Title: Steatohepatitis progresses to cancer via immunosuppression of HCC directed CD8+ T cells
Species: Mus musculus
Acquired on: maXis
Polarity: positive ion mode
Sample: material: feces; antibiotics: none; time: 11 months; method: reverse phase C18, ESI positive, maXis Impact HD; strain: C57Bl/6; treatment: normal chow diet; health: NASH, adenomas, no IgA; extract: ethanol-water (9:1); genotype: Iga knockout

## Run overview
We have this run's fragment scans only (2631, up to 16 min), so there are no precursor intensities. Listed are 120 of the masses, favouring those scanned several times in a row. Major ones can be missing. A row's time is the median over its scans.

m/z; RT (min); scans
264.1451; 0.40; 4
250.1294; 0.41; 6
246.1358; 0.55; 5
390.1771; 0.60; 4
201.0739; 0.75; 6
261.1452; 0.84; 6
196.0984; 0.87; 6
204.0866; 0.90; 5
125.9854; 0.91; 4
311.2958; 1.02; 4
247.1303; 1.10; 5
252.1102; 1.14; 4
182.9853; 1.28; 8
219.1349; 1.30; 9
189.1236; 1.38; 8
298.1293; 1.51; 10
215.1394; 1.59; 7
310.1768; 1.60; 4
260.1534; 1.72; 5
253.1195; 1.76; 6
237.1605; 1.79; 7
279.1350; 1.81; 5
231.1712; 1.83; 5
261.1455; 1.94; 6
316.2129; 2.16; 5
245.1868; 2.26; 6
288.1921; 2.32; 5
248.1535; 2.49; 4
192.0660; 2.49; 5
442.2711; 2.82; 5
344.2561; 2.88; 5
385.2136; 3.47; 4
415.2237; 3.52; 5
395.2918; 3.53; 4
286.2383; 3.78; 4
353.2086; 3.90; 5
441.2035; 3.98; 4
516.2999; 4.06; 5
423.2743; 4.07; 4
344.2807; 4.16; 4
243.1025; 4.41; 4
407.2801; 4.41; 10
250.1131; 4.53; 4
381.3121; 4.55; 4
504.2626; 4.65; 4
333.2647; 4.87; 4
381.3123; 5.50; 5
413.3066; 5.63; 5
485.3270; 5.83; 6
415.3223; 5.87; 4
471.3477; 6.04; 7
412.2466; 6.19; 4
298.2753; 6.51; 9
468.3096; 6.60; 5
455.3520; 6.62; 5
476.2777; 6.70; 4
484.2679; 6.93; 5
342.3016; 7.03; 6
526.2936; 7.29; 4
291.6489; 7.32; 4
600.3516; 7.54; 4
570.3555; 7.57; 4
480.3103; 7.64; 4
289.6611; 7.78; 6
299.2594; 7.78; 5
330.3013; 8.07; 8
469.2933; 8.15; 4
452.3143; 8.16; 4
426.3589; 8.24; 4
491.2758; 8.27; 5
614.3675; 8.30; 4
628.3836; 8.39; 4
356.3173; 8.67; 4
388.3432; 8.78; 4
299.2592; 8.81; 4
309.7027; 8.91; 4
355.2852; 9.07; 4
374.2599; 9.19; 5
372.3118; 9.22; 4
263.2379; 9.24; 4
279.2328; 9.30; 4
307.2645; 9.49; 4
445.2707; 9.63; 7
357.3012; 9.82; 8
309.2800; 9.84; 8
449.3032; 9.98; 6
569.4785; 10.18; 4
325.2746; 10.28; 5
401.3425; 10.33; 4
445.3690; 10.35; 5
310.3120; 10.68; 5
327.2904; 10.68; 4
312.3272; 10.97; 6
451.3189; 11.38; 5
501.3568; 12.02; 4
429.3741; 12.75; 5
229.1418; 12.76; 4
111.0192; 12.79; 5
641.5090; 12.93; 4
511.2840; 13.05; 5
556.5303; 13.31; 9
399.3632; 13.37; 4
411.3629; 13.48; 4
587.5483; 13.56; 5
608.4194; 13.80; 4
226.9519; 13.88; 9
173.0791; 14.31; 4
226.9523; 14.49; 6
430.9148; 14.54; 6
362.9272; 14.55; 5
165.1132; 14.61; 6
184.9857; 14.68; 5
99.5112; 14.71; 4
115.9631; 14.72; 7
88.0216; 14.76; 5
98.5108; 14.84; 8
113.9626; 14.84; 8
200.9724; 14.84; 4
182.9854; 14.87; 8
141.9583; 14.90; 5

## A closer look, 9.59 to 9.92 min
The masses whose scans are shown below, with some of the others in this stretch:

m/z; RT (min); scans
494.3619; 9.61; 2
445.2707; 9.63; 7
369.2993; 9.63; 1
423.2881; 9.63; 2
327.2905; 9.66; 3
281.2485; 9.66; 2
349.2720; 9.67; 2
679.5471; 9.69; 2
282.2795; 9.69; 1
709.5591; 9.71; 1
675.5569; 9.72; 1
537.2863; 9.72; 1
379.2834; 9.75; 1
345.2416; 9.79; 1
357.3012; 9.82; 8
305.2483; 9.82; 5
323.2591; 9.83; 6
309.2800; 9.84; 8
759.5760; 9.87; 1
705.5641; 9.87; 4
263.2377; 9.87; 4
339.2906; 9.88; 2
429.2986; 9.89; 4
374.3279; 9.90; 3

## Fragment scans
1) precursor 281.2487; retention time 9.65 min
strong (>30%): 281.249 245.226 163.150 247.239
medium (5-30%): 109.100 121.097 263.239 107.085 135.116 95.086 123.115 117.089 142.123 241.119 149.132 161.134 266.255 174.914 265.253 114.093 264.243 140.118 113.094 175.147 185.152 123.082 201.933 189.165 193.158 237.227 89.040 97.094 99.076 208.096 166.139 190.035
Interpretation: Losses from the precursor: 2 H2O to 245.226. Low-mass fragments fit 149.132 C11H17+, 135.116 C10H15+, 95.086 C7H11+.

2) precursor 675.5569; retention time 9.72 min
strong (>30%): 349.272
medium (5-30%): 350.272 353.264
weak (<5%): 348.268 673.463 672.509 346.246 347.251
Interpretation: Ion formula probably C40H76NaO6+. Another ion of the same compound would help confirm this. Confidence 0.79.
Annotated peaks:
353.264 C19H38NaO4+

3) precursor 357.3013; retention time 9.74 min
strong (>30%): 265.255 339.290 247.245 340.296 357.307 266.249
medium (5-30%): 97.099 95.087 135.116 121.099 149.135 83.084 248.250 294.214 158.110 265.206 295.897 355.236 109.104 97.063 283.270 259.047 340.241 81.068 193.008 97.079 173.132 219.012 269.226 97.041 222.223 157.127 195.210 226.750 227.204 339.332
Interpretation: The ion is C21H41O4+. A better scan would help confirm this.

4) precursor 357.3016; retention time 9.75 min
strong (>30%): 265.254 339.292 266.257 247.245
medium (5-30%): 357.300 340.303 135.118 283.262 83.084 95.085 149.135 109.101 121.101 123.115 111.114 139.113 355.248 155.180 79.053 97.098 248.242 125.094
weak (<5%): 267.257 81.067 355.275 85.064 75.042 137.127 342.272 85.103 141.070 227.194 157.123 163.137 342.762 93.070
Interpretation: The ion is C21H41O4+. A better scan would help confirm this.

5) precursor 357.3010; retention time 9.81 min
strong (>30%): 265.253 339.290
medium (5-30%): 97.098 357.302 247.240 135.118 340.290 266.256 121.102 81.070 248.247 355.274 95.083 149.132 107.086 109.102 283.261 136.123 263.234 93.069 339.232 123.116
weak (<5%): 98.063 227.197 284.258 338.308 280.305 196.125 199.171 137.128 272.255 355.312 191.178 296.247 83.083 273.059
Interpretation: The ion is C21H41O4+. A better scan would help confirm this.

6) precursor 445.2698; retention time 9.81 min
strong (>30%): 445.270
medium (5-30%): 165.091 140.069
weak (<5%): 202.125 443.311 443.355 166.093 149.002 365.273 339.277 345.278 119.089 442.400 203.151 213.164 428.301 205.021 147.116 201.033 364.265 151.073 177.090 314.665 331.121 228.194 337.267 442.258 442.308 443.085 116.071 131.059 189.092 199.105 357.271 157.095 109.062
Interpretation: C25H37N2O5+; most likely C25H36N2O5 as [M+H]+. No structure assigned. A better scan would help confirm this. Confidence 0.70.
Annotated peaks:
109.062 C2H9N2O3+
140.069 C7H10NO2+
147.116 C11H15+
165.091 C10H13O2+
177.090 C11H13O2+
213.164 C16H21+
228.194 C13H26NO2+
339.277 C23H35N2+
345.278 C23H37O2+
445.270 C25H37N2O5+ precursor
Possible structures for C25H36N2O5 [M+H]+ (probability):
O=C(O)CCCCCCCCCCCCC(=O)NC(Cc1c[nH]c2ccccc12)C(=O)O (in silico) (0.15)
something else (0.85)

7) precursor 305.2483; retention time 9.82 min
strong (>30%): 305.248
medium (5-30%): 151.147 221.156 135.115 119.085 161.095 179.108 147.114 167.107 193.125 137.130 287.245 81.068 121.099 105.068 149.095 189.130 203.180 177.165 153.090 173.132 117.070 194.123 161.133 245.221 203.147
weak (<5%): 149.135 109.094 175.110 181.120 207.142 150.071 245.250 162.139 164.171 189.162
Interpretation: The ion is C20H33O2+.

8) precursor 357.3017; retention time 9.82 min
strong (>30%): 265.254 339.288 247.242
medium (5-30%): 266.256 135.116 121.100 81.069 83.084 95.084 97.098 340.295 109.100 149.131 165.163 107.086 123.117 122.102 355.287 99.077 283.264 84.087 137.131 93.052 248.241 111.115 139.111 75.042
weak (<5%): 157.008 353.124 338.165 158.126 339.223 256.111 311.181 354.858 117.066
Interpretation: The ion is C21H41O4+. A better scan would help confirm this. Confidence 0.93.
Annotated peaks:
95.084 C7H11+
107.086 C8H11+
109.100 C8H13+
121.100 C9H13+
123.117 C9H15+
135.116 C10H15+
137.131 C10H17+
139.111 C9H15O+
149.131 C11H17+
165.163 C12H21+
247.242 C18H31+
339.288 C21H39O3+

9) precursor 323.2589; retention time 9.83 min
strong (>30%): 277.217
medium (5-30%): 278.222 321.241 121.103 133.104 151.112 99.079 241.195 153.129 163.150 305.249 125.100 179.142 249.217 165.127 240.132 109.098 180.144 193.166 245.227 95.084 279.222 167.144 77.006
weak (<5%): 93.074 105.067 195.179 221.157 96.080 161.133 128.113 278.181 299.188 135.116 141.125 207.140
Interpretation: C20H35O3+; most likely C20H34O3 as [M+H]+. No structure assigned. Confidence 0.79.
Annotated peaks:
135.116 C10H15+
151.112 C10H15O+
161.133 C12H17+
165.127 C11H17O+
179.142 C12H19O+
241.195 C18H25+
245.227 C18H29+
277.217 C18H29O2+

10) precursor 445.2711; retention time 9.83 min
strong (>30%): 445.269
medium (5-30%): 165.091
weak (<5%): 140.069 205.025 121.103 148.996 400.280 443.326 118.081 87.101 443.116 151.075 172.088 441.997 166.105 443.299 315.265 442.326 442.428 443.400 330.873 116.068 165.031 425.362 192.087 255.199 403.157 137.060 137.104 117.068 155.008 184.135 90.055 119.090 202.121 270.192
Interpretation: C25H37N2O5+; most likely C25H36N2O5 as [M+H]+. No structure assigned. A better scan would help confirm this. Confidence 0.74.
Annotated peaks:
90.055 C3H8NO2+
137.060 C8H9O2+
151.075 C9H11O2+
155.008 C5H3N2O4+
165.091 C10H13O2+
192.087 C7H14NO5+
202.121 C13H16NO+
445.269 C25H37N2O5+ precursor
Possible structures for C25H36N2O5 [M+H]+ (probability):
O=C(O)CCCCCCCCCCCCC(=O)NC(Cc1c[nH]c2ccccc12)C(=O)O (in silico) (0.15)
something else (0.85)

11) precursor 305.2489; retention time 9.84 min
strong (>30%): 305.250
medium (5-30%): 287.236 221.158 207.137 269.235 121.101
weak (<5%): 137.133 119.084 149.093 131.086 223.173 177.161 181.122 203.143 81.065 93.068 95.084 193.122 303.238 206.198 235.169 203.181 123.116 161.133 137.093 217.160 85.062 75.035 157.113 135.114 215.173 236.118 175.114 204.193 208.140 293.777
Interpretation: Losses from the precursor: H2O to 287.236. Low-mass fragments fit 123.116 C9H15+, 121.101 C9H13+.

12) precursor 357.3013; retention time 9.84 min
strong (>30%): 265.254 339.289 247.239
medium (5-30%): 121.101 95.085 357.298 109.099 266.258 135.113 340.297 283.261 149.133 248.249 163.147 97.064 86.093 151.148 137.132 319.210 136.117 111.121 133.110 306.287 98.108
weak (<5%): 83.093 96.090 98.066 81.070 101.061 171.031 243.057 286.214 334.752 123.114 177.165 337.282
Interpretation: The ion is C21H41O4+. A better scan would help confirm this.

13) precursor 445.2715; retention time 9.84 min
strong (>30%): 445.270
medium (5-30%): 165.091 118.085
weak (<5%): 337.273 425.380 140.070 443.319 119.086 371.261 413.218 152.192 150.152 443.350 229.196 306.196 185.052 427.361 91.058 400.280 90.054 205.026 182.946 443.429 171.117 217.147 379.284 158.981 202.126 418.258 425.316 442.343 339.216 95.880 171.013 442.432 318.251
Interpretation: Ion formula probably C25H37N2O5+. A better scan would help confirm this.

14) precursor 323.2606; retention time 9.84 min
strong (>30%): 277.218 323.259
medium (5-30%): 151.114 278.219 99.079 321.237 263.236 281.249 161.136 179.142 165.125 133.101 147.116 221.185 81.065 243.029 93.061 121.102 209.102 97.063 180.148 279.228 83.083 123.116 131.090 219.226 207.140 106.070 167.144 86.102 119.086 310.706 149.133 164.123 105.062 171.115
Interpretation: The ion is C20H35O3+. A better scan would help confirm this.

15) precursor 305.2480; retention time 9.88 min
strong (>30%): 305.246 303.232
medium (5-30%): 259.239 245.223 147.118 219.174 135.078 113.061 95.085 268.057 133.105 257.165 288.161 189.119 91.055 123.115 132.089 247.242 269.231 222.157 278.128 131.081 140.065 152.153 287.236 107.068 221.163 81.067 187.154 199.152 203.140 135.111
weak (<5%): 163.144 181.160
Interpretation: The ion is C20H33O2+.

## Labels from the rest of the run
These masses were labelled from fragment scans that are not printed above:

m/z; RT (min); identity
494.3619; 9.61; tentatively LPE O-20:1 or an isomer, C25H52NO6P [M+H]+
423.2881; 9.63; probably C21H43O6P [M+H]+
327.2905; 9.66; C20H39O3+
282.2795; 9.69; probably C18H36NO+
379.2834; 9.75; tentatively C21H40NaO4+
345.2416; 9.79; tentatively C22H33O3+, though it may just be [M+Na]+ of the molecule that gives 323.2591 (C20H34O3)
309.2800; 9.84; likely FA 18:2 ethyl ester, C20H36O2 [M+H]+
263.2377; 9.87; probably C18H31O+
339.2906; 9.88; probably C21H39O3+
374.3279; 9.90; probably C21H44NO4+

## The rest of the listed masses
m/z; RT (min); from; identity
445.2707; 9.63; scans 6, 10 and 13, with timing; probably C25H36N2O5 [M+H]+, though it may just be [M+Na]+ of the molecule that gives 423.2881 (C21H43O6P)
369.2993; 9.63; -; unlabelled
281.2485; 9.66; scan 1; unlabelled
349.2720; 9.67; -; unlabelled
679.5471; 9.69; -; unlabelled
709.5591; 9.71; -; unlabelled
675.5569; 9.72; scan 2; tentatively C40H76NaO6+
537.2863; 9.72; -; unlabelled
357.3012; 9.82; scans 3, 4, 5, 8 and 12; probably C21H41O4+
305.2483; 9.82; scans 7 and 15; probably C20H33O2+
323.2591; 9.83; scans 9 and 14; probably C20H34O3 [M+H]+
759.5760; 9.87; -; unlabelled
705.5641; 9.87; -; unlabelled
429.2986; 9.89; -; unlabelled